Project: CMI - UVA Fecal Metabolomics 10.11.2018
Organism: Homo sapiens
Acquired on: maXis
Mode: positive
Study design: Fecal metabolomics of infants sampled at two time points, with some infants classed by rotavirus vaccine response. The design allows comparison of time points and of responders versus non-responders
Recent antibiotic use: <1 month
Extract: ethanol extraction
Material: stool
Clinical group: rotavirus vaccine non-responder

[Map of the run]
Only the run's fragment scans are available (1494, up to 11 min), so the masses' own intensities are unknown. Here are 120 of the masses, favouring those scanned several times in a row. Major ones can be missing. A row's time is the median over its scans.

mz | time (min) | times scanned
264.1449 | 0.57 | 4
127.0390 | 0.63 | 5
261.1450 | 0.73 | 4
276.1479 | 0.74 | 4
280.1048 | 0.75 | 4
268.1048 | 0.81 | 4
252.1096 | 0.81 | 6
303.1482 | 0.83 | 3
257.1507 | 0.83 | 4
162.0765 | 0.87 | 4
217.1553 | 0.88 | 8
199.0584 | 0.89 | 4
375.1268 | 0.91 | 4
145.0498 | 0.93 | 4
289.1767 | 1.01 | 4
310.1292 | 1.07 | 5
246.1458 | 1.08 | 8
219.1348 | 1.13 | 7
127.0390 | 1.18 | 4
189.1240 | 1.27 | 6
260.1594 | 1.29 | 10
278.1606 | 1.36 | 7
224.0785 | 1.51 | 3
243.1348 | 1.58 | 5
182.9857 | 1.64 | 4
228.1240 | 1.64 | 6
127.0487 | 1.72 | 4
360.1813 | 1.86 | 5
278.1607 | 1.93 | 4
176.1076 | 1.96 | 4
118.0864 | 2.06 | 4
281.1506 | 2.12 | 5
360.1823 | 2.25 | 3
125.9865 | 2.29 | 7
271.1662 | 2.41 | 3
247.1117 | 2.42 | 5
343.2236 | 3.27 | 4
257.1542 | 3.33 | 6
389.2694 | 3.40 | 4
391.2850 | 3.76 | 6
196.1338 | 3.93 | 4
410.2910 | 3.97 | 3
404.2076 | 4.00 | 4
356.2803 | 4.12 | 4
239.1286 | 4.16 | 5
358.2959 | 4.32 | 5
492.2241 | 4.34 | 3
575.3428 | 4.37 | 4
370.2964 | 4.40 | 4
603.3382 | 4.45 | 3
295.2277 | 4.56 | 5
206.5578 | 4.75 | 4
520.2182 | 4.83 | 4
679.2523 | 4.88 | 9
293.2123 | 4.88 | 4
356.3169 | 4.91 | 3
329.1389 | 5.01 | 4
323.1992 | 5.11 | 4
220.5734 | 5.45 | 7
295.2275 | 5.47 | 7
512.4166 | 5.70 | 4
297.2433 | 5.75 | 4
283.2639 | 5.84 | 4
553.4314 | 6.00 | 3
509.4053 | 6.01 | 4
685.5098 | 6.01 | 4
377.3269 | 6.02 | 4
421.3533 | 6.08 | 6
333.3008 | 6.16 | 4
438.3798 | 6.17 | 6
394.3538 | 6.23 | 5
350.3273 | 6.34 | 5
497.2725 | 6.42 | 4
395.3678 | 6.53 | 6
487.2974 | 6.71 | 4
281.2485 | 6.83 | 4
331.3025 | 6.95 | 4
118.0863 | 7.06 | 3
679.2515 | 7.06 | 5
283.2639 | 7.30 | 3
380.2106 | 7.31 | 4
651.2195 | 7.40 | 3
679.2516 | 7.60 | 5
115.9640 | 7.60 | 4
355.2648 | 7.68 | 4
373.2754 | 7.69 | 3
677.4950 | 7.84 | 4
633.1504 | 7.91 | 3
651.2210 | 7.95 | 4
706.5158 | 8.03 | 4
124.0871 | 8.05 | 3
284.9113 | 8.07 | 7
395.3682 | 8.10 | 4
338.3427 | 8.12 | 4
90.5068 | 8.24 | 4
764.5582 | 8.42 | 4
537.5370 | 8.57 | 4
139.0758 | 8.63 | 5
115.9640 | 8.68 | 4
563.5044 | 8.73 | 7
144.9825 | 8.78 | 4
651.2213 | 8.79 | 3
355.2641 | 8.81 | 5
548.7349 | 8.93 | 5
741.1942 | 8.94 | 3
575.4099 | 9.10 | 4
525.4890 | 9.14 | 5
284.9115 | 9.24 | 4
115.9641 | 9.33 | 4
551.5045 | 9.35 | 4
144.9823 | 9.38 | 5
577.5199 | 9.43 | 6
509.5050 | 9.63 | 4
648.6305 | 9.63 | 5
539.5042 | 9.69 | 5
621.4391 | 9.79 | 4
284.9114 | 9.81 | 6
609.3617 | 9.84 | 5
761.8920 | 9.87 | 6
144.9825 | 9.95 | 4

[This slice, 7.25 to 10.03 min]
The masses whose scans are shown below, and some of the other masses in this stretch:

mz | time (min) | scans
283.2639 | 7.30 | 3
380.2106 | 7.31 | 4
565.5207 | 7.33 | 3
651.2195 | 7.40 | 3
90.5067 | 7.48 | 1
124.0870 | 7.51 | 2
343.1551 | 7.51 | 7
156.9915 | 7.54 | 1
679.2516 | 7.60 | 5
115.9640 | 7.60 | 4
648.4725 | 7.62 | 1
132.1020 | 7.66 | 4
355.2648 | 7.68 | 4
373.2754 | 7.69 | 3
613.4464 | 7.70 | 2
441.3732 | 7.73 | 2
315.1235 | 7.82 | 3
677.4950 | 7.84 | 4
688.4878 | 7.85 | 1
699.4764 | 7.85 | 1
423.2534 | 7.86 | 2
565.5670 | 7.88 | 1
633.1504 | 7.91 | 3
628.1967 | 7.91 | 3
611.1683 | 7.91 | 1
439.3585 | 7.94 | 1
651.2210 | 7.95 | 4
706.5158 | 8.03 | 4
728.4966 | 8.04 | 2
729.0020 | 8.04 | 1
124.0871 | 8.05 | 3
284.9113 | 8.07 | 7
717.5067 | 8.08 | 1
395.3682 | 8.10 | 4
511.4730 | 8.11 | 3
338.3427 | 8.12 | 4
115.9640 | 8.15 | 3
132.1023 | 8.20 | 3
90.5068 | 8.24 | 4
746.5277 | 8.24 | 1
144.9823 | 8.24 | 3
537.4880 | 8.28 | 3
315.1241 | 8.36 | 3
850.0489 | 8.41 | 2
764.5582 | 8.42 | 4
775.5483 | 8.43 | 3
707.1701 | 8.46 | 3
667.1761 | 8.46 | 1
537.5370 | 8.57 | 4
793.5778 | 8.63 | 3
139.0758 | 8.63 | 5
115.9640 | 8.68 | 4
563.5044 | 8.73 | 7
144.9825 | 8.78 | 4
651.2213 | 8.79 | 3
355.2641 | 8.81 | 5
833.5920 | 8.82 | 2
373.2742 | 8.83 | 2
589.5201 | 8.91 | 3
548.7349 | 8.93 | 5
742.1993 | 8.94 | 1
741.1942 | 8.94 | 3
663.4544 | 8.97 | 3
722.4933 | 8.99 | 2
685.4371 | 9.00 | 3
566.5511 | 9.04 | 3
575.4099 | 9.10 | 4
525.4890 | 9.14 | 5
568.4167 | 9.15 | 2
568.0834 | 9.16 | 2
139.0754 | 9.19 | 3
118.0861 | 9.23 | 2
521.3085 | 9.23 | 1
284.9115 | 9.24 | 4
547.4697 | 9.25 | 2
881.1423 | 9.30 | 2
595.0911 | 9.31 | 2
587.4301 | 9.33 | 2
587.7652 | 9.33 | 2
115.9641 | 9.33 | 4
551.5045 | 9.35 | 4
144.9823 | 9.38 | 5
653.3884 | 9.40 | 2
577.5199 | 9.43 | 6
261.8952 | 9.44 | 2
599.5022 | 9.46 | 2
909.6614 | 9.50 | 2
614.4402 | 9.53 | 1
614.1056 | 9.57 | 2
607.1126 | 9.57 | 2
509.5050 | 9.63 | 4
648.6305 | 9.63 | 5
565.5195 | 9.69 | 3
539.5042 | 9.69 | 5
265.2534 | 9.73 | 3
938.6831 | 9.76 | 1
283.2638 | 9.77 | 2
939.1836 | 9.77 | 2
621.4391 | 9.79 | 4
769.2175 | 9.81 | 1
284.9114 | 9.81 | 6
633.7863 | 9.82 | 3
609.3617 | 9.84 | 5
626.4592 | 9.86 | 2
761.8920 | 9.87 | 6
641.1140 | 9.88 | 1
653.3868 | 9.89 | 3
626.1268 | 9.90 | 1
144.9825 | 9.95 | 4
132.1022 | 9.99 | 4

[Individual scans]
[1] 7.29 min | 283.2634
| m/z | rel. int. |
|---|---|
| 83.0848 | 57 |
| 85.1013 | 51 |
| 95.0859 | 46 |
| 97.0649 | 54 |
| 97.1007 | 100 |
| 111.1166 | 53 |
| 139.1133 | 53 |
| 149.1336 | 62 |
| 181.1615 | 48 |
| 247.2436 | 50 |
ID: The ion is C18H35O2+. This scan alone may not settle the call.

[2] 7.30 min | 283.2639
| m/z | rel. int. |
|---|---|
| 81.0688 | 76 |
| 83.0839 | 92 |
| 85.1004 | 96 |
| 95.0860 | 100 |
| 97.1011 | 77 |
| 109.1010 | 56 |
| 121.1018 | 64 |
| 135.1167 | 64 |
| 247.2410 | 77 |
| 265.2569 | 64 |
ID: The ion is C18H35O2+.
Peak assignments:
  81.0688: C6H9+
  85.1004: C6H13+
  95.0860: C7H11+
  97.1011: C7H13+
  109.1010: C8H13+
  121.1018: C9H13+
  135.1167: C10H15+
  247.2410: C18H31+ (2 H2O lost)

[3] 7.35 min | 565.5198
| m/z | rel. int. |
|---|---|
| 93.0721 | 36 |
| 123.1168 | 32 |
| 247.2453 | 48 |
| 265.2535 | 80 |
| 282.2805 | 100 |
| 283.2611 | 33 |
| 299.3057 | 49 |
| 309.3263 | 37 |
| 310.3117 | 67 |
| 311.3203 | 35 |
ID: Tentative composition C36H69O4+. Some main peaks are unassigned, so the spectrum may be mixed.

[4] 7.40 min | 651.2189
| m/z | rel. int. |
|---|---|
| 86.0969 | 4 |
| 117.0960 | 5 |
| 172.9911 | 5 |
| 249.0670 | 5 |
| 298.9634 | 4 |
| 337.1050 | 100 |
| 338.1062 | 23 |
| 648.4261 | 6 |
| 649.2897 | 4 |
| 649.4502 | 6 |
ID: The ion is C36H36NaO10+. This scan alone may not settle the call.
Peak assignments:
  337.1050: C18H18NaO5+

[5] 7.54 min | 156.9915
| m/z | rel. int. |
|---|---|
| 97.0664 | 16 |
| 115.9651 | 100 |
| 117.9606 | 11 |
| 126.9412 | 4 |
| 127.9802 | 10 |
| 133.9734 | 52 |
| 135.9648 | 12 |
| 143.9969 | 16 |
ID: Likely inorganic or metal-containing ion.

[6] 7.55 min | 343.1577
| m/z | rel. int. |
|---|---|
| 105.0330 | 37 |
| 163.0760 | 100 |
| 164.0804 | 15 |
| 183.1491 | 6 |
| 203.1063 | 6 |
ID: Tentative formulas, best first: C20H24ClN2O+, score 0.52. Under C20H24ClN2O+: assigned product ions: 183.1491 C10H19N2O+, 105.0330 C7H5O+. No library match.

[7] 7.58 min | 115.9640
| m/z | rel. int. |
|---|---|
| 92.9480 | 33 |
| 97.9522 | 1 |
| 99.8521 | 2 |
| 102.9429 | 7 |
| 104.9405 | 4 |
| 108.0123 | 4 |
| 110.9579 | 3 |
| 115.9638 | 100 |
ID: Likely inorganic or metal-containing ion.

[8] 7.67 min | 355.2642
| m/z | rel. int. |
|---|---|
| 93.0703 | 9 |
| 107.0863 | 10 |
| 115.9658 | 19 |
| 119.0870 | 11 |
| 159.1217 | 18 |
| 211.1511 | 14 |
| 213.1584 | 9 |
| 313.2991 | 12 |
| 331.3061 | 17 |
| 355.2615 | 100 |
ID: Tentative composition C24H35O2+. This scan alone may not settle the call.

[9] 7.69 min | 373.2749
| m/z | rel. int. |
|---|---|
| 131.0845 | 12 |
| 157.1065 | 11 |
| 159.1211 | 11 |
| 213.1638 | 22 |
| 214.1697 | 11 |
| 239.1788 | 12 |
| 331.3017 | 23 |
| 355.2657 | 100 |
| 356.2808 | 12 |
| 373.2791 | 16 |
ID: The ion is C24H37O3+.

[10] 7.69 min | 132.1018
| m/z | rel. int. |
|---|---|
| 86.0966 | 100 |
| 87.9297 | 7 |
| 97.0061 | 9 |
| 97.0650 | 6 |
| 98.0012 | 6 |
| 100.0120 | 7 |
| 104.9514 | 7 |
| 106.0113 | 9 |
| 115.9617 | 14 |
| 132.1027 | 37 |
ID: [M+H]+ of C6H13NO2; a weak lead is Leucine, CC(C)CC(N)C(=O)O or something close to it. Likely class: Carboxylic acids and derivatives.
Peak assignments:
  86.0966: C5H12N+ (CH2O2 lost)
  97.0650: C6H9O+ (H2O + NH3 lost)
  132.1027: C6H14NO2+ precursor

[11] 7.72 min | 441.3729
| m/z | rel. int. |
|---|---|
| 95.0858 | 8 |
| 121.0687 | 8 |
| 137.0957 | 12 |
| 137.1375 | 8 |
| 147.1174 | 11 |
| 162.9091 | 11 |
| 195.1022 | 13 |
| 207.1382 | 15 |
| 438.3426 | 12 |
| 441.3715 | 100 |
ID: The ion is C30H49O2+. This scan alone may not settle the call.

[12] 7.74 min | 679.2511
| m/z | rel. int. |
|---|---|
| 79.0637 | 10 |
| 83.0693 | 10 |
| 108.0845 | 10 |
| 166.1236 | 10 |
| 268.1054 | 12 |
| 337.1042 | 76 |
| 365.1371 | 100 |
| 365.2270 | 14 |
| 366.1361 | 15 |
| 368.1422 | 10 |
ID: Tentative composition C36H35N6O8+. This scan alone may not settle the call.
Peak assignments:
  337.1042: C16H13N6O3+
  365.1371: C22H21O5+
  368.1422: C28H18N+

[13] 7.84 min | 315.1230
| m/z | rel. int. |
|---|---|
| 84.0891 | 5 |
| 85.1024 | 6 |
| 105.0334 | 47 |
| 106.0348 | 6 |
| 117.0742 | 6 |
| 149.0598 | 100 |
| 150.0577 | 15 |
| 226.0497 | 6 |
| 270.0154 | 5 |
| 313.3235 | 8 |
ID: Tentatively Diethylene glycol dibenzoate, O=C(OCCOCCOC(=O)c1ccccc1)c1ccccc1 (C18H18O5, [M+H]+). This scan alone may not settle the call.
Possible structures for C18H18O5 [M+H]+ (probability):
  Diethylene glycol dibenzoate, O=C(OCCOCCOC(=O)c1ccccc1)c1ccccc1, p=0.65
  none of these, p=0.35
Peak assignments:
  105.0334: C7H5O+
  149.0598: C9H9O2+

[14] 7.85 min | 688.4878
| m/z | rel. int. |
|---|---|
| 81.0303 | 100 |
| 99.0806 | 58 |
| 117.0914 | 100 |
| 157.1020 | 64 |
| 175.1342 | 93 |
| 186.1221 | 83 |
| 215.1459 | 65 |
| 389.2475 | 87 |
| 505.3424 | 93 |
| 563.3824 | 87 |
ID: Fragments with one fitting formula: 117.0914 C6H13O2+, 99.0806 C6H11O+. No formula scored well. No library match.

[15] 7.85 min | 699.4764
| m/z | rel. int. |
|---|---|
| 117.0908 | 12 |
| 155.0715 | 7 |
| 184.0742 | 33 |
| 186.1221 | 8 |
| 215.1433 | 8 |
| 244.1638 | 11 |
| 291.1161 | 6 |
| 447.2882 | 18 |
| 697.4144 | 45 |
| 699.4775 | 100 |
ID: Fragments with one fitting formula: 117.0908 C6H13O2+. No formula scored well. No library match.

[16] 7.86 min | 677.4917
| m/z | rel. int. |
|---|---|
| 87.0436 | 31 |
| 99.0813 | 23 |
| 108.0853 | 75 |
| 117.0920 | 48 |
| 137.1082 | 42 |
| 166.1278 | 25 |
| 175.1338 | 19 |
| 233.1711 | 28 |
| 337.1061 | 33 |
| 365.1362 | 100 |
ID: Fragments with one fitting formula: 87.0436 C4H7O2+. No formula scored well. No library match.

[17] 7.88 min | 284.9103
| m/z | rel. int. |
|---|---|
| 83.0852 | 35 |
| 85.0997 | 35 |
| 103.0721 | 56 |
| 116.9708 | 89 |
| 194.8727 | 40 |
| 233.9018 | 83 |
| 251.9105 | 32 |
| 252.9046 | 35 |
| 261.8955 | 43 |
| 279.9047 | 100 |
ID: Likely inorganic or metal-containing ion.

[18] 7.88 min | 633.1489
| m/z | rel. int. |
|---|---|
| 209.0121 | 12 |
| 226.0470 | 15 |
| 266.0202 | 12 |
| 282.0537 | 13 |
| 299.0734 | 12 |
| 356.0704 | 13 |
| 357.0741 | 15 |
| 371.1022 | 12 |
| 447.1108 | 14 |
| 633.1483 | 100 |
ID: Tentative composition C33H31Cl2N4O3S+. This scan alone may not settle the call.
Peak assignments:
  266.0202: C10H7ClN4O3+•
  371.1022: C16H21Cl2N4O2+
  447.1108: C22H23Cl2N3O3+•
  633.1483: C33H31Cl2N4O3S+ precursor

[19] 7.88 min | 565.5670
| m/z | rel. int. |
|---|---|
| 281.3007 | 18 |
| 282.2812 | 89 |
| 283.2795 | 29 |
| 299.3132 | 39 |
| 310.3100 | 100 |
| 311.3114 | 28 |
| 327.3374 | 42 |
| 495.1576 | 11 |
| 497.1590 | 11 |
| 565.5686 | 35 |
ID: C36H73N2O2+; most likely C36H72N2O2 as [M+H]+. No structure assigned.

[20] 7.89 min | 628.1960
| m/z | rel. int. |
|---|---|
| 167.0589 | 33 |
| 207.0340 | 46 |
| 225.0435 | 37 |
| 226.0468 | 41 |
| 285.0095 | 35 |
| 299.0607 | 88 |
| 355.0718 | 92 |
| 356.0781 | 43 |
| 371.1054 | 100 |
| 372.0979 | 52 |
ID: Likely siloxane background ion. This scan alone may not settle the call.

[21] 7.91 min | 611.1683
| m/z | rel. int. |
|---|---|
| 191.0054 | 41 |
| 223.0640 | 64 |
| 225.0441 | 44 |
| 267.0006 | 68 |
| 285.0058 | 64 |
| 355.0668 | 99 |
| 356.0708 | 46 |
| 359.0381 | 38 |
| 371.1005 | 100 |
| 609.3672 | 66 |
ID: No formula scored well. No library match.

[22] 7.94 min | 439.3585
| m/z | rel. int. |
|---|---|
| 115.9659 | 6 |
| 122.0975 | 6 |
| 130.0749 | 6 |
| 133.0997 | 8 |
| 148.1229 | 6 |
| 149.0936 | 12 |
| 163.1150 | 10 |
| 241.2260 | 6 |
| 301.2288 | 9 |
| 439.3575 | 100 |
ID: The ion is C30H47O2+. This scan alone may not settle the call.

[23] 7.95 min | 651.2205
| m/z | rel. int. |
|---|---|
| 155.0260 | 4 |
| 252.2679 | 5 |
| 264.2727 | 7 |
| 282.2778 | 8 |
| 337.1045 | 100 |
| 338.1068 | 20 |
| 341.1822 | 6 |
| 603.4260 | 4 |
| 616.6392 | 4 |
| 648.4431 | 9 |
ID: Tentative composition C36H36NaO10+. This scan alone may not settle the call.
Peak assignments:
  337.1045: C18H18NaO5+

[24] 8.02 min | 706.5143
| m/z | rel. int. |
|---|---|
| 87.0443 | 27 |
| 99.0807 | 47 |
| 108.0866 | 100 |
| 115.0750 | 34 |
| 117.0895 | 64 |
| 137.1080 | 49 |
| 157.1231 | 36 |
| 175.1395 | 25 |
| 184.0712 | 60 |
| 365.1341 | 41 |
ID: Fragments with one fitting formula: 115.0750 C6H11O2+, 99.0807 C6H11O+, 87.0443 C4H7O2+. No formula scored well. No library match.

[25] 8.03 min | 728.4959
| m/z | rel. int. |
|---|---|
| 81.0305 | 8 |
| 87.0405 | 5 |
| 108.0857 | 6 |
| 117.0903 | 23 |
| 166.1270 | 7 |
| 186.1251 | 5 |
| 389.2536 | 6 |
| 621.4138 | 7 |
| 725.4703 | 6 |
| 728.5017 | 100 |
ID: No formula scored well. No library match.

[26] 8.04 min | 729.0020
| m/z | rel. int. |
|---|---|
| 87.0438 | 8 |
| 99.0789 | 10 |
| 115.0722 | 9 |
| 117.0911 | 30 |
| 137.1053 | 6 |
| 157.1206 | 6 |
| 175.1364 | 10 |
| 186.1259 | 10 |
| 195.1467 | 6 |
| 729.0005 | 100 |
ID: Fragments with one fitting formula: 117.0911 C6H13O2+, 87.0438 C4H7O2+. No formula scored well. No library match.

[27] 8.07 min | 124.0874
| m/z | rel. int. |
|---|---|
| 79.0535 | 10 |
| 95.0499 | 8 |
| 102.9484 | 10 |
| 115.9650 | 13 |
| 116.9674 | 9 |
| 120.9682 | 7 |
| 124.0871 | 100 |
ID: Tentative composition C6H10N3+. This scan alone may not settle the call.

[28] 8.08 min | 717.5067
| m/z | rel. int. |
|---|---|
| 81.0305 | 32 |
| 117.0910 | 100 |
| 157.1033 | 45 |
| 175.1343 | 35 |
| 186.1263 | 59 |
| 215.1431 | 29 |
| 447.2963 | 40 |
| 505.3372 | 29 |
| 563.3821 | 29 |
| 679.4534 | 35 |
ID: Fragments with one fitting formula: 117.0910 C6H13O2+. No formula scored well. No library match.

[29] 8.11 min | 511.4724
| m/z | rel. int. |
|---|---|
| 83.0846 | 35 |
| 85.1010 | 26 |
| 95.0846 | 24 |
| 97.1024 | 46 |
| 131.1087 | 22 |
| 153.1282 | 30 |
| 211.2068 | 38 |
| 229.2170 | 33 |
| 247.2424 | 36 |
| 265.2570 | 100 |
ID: Tentative composition C32H63O4+. Some main peaks are unassigned, so the spectrum may be mixed.

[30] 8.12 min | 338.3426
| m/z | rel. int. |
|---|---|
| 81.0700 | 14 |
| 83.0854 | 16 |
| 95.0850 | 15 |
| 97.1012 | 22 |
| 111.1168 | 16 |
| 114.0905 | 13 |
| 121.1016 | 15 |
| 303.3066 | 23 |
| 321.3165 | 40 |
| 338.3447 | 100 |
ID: Fragments with one fitting formula: 121.1016 C9H13+, 111.1168 C8H15+, 97.1012 C7H13+, 95.0850 C7H11+, 83.0854 C6H11+, 81.0700 C6H9+. No formula scored well. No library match.

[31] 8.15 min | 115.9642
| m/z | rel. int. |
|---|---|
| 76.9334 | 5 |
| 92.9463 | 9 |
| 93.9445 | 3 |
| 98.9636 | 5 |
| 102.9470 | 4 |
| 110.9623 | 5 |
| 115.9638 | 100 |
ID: Likely inorganic or metal-containing ion.

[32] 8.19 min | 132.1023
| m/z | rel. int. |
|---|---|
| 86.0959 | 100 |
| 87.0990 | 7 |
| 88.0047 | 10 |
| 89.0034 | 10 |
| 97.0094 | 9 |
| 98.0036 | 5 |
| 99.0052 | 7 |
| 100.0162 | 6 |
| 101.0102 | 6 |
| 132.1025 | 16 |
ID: C6H14NO2+; most likely C6H13NO2 as [M+H]+. No structure assigned.
Possible structures for C6H13NO2 [M+H]+ (probability):
  Leucine, CC(C)CC(N)C(=O)O, p=0.13
  Isoleucine, CCC(C)C(N)C(=O)O, p=0.06
  Norleucine, CCCCC(N)C(=O)O, p=0.04
  none of these, p=0.77
Peak assignments:
  86.0959: C5H12N+ (CH2O2 lost)
  132.1025: C6H14NO2+ precursor

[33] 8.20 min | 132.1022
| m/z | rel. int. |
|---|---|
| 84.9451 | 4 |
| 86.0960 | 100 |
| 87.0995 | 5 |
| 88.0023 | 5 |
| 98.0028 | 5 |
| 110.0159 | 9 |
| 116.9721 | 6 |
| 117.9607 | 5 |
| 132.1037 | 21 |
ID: C6H14NO2+; most likely C6H13NO2 as [M+H]+. No structure assigned. This scan alone may not settle the call.
Possible structures for C6H13NO2 [M+H]+ (probability):
  Leucine, CC(C)CC(N)C(=O)O, p=0.12
  Isoleucine, CCC(C)C(N)C(=O)O, p=0.06
  Norleucine, CCCCC(N)C(=O)O, p=0.04
  none of these, p=0.78
Peak assignments:
  86.0960: C5H12N+ (CH2O2 lost)

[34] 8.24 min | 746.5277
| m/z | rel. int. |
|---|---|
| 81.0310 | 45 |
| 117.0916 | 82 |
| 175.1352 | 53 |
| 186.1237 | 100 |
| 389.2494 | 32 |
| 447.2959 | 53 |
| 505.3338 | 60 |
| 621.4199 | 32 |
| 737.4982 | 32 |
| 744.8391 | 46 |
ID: Fragments with one fitting formula: 117.0916 C6H13O2+. No formula scored well. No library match.

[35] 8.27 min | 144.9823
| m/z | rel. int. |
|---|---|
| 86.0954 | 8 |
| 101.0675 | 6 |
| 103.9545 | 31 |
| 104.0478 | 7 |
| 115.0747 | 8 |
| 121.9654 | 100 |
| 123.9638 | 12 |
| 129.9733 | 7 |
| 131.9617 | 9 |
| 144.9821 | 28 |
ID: Likely inorganic or metal-containing ion.

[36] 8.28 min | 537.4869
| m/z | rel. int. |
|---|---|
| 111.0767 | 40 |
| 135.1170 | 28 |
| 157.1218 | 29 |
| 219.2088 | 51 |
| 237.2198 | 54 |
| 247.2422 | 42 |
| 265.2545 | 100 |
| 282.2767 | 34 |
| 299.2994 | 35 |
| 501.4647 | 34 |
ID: The ion is C34H65O4+. This scan alone may not settle the call.

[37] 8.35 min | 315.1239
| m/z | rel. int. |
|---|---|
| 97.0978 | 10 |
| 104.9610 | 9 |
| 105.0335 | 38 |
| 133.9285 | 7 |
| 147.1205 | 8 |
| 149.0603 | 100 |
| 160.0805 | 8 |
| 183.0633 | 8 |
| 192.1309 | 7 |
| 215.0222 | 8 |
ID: Likely Diethylene glycol dibenzoate, O=C(OCCOCCOC(=O)c1ccccc1)c1ccccc1 (C18H18O5, [M+H]+).
Possible structures for C18H18O5 [M+H]+ (probability):
  Diethylene glycol dibenzoate, O=C(OCCOCCOC(=O)c1ccccc1)c1ccccc1, p=0.77
  none of these, p=0.23
Peak assignments:
  105.0335: C7H5O+ benzoyl
  149.0603: C9H9O2+ (*CCOC(=O)c1ccccc1)

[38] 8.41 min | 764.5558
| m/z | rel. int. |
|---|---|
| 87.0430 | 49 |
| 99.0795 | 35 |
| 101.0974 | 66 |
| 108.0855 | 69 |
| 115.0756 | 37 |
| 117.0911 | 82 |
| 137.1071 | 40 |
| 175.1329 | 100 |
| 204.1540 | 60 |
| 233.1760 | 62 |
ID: Fragments with one fitting formula: 137.1071 C8H13N2+, 117.0911 C6H13O2+, 115.0756 C6H11O2+. No formula scored well. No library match.

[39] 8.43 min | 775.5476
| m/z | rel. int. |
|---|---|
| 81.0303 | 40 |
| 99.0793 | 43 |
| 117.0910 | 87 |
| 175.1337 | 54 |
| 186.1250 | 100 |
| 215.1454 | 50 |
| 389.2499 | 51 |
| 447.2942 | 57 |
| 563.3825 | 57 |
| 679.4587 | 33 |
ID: Fragments with one fitting formula: 117.0910 C6H13O2+. No formula scored well. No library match.

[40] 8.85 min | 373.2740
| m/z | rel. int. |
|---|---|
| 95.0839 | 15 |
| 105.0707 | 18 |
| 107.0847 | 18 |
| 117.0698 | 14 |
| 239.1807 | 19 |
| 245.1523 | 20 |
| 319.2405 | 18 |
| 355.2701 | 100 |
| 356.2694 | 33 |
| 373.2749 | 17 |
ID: The ion is C24H37O3+.

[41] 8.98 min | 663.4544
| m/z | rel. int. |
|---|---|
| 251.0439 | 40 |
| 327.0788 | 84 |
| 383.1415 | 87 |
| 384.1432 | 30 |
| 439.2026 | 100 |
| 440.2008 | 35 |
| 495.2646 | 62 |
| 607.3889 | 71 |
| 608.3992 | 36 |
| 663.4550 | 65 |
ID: Level 3: C42H63O4P | [M+H]+ | Tris(2,4-di-tert-butylphenyl)phosphate or isomer | CC(C)(C)c1ccc(OP(=O)(Oc2ccc(C(C)(C)C)cc2C(C)(C)C)Oc2ccc(C(C)(C)C)cc2C(C)(C)C)c(C(C)(C)C)c1.
Peak assignments:
  383.1415: C22H24O4P+
  439.2026: C26H32O4P+
  495.2646: C30H40O4P+
  607.3889: C38H56O4P+ (C4H8 lost)
  608.3992: C38H57O4P+•
  663.4550: C42H64O4P+ precursor

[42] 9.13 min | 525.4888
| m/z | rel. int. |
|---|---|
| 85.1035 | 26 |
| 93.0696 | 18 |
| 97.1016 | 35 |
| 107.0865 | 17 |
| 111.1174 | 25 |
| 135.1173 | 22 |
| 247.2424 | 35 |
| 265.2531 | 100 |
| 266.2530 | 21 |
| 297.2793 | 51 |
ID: The ion is C33H65O4+.
Peak assignments:
  93.0696: C7H9+
  97.1016: C7H13+
  111.1174: C8H15+
  135.1173: C10H15+
  247.2424: C18H31+
  265.2531: C18H33O+
  297.2793: C19H37O2+

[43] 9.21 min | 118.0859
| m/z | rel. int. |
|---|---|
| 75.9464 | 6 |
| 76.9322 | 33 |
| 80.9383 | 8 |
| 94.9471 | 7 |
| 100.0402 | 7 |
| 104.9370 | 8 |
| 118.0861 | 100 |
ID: Likely inorganic or metal-containing ion. This scan alone may not settle the call.

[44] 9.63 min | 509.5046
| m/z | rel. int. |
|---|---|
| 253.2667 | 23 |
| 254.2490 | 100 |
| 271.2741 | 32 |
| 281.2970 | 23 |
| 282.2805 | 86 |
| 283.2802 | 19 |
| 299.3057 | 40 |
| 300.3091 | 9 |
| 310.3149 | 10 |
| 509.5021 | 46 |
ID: The ion is C32H65N2O2+. This scan alone may not settle the call.

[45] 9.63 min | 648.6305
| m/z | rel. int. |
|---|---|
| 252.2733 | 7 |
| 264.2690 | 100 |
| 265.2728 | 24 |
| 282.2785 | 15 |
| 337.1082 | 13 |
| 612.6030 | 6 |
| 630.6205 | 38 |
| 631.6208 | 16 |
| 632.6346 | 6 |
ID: Lipid: Cer 18:1;O2/24:1 (C42H81NO3, [M+H]+).
Peak assignments:
  264.2690: C18H34N+
  282.2785: C18H36NO+
  630.6205: C42H80NO2+ (H2O lost)

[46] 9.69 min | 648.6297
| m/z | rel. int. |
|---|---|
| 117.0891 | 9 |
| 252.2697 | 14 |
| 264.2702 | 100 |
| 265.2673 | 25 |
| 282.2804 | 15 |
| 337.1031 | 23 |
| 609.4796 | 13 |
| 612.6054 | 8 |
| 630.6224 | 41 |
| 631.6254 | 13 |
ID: Fragments are those of a ceramide. Mass fits Cer 18:1;O2/24:1, C42H81NO3, as [M+H]+.
Peak assignments:
  612.6054: C42H78NO+ (2 H2O lost)

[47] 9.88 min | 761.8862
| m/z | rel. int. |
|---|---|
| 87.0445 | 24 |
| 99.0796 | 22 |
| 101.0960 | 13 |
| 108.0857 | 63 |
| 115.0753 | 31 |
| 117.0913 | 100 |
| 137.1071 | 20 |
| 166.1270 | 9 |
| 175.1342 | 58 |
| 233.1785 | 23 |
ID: Fragments with one fitting formula: 137.1071 C8H13N2+, 117.0913 C6H13O2+, 115.0753 C6H11O2+, 101.0960 C6H13O+, 87.0445 C4H7O2+. No formula scored well. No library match.

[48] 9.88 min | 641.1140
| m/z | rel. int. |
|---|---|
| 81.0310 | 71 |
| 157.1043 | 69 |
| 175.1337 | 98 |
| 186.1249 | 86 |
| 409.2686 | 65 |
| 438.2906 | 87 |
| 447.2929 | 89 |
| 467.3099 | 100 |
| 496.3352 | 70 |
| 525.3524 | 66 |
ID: No formula scored well. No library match.

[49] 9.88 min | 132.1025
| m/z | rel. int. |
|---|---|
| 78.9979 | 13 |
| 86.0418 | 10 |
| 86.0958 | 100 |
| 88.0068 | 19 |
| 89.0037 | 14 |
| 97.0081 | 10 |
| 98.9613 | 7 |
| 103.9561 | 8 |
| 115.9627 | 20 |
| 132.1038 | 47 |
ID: C6H14NO2+; most likely C6H13NO2 as [M+H]+. No structure assigned. Likely class: Carboxylic acids and derivatives.
Possible structures for C6H13NO2 [M+H]+ (probability):
  Leucine, CC(C)CC(N)C(=O)O, p=0.13
  Isoleucine, CCC(C)C(N)C(=O)O, p=0.06
  Norleucine, CCCCC(N)C(=O)O, p=0.04
  none of these, p=0.77
Peak assignments:
  86.0958: C5H12N+ (CH2O2 lost)

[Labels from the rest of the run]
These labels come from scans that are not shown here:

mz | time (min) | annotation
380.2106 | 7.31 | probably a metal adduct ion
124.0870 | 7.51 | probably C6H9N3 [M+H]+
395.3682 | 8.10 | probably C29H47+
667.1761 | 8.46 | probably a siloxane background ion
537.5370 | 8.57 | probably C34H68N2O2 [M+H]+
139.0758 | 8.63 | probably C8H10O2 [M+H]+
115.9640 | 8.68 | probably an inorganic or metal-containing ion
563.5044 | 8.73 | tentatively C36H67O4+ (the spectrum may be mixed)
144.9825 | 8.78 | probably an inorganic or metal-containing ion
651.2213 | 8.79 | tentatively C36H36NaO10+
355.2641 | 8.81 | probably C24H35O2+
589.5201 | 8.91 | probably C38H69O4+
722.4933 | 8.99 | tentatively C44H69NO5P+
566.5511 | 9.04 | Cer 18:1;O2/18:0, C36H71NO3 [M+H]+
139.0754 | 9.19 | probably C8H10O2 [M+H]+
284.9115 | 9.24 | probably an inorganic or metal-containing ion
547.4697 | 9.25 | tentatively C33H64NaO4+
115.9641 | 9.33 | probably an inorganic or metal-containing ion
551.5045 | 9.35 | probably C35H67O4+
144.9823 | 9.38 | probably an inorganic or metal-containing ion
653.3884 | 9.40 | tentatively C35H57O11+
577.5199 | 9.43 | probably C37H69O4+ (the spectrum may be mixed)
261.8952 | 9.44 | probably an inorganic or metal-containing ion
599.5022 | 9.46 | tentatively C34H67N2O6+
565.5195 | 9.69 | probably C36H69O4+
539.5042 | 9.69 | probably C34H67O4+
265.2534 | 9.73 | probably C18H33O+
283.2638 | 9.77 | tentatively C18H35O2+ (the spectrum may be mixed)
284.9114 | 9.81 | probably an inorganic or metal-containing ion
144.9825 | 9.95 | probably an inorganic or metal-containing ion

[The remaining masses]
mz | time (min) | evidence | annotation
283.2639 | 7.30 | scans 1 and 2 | probably C18H35O2+
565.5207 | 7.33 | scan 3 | tentatively C36H69O4+ (the spectrum may be mixed)
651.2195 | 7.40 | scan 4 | probably C36H36NaO10+
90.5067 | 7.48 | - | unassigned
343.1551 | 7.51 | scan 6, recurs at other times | unassigned (perhaps background, or a peak's tail)
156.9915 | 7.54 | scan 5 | probably an inorganic or metal-containing ion
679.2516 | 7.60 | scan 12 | tentatively C36H35N6O8+
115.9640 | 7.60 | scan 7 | probably an inorganic or metal-containing ion
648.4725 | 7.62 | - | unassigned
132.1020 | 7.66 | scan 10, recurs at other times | tentatively Leucine or an isomer, C6H13NO2 [M+H]+ (perhaps background, or a peak's tail)
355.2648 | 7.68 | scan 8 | tentatively C24H35O2+
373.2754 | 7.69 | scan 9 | probably C24H37O3+
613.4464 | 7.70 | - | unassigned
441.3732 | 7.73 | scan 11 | probably C30H49O2+
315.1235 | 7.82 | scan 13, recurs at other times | tentatively Diethylene glycol dibenzoate, C18H18O5 [M+H]+, usually a lab contaminant (perhaps background, or a peak's tail)
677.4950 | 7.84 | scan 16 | unassigned
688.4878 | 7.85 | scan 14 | unassigned
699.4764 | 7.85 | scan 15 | unassigned
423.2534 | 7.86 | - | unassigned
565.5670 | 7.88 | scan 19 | probably C36H72N2O2 [M+H]+
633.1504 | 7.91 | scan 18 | tentatively C33H31Cl2N4O3S+
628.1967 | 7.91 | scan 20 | probably a siloxane background ion
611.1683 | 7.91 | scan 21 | unassigned
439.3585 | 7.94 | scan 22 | probably C30H47O2+
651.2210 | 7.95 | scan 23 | tentatively C36H36NaO10+
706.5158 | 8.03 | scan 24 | unassigned
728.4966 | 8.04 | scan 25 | unassigned
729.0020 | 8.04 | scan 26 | unassigned
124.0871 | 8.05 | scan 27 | tentatively C6H10N3+
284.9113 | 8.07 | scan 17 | probably an inorganic or metal-containing ion
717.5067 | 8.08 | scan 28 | unassigned
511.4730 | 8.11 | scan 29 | tentatively C32H63O4+ (the spectrum may be mixed)
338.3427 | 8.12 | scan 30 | unassigned
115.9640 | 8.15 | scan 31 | probably an inorganic or metal-containing ion
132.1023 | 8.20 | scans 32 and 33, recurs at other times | probably C6H13NO2 [M+H]+ (perhaps background, or a peak's tail)
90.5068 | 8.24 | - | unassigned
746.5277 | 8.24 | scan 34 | unassigned
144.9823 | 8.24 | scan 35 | probably an inorganic or metal-containing ion
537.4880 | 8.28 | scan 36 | probably C34H65O4+
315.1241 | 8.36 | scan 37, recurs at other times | likely Diethylene glycol dibenzoate, C18H18O5 [M+H]+, usually a lab contaminant (perhaps background, or a peak's tail)
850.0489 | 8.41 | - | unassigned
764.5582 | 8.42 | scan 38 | unassigned
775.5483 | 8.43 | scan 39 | unassigned
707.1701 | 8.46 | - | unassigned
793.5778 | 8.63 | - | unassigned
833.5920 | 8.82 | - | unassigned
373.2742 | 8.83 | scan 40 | probably C24H37O3+
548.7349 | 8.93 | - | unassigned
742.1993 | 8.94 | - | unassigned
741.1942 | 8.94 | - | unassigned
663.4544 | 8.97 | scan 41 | tentatively Tris(2,4-di-tert-butylphenyl)phosphate or an isomer, C42H63O4P [M+H]+, usually a lab contaminant
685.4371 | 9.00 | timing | probably [M+Na]+ of the molecule that gives 663.4544 (tentatively Tris(2,4-di-tert-butylphenyl)phosphate or an isomer), usually a lab contaminant
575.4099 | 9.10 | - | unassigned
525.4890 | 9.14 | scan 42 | C33H65O4+
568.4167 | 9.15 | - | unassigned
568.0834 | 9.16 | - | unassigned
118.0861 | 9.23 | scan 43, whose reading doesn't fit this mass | unassigned
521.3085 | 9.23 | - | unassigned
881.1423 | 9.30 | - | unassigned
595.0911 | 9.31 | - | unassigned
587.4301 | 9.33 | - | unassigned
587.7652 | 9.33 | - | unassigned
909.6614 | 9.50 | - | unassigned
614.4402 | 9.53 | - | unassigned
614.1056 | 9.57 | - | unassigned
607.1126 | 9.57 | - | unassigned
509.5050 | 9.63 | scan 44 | probably C32H65N2O2+
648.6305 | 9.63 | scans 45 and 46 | Cer 18:1;O2/24:1, C42H81NO3 [M+H]+
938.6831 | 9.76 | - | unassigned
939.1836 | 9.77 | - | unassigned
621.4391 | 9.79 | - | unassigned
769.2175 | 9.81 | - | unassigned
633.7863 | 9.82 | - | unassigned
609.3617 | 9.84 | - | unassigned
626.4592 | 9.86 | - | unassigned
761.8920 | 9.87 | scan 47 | unassigned
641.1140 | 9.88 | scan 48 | unassigned
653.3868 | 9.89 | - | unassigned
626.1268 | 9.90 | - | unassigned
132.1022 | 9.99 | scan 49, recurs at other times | probably C6H13NO2 [M+H]+ (perhaps background, or a peak's tail)

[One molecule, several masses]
- At 8.97 min, 2 masses probably come from one molecule, tentatively Tris(2,4-di-tert-butylphenyl)phosphate or an isomer (C42H63O4P), usually a lab contaminant: 663.4544 [M+H]+ and 685.4371 [M+Na]+.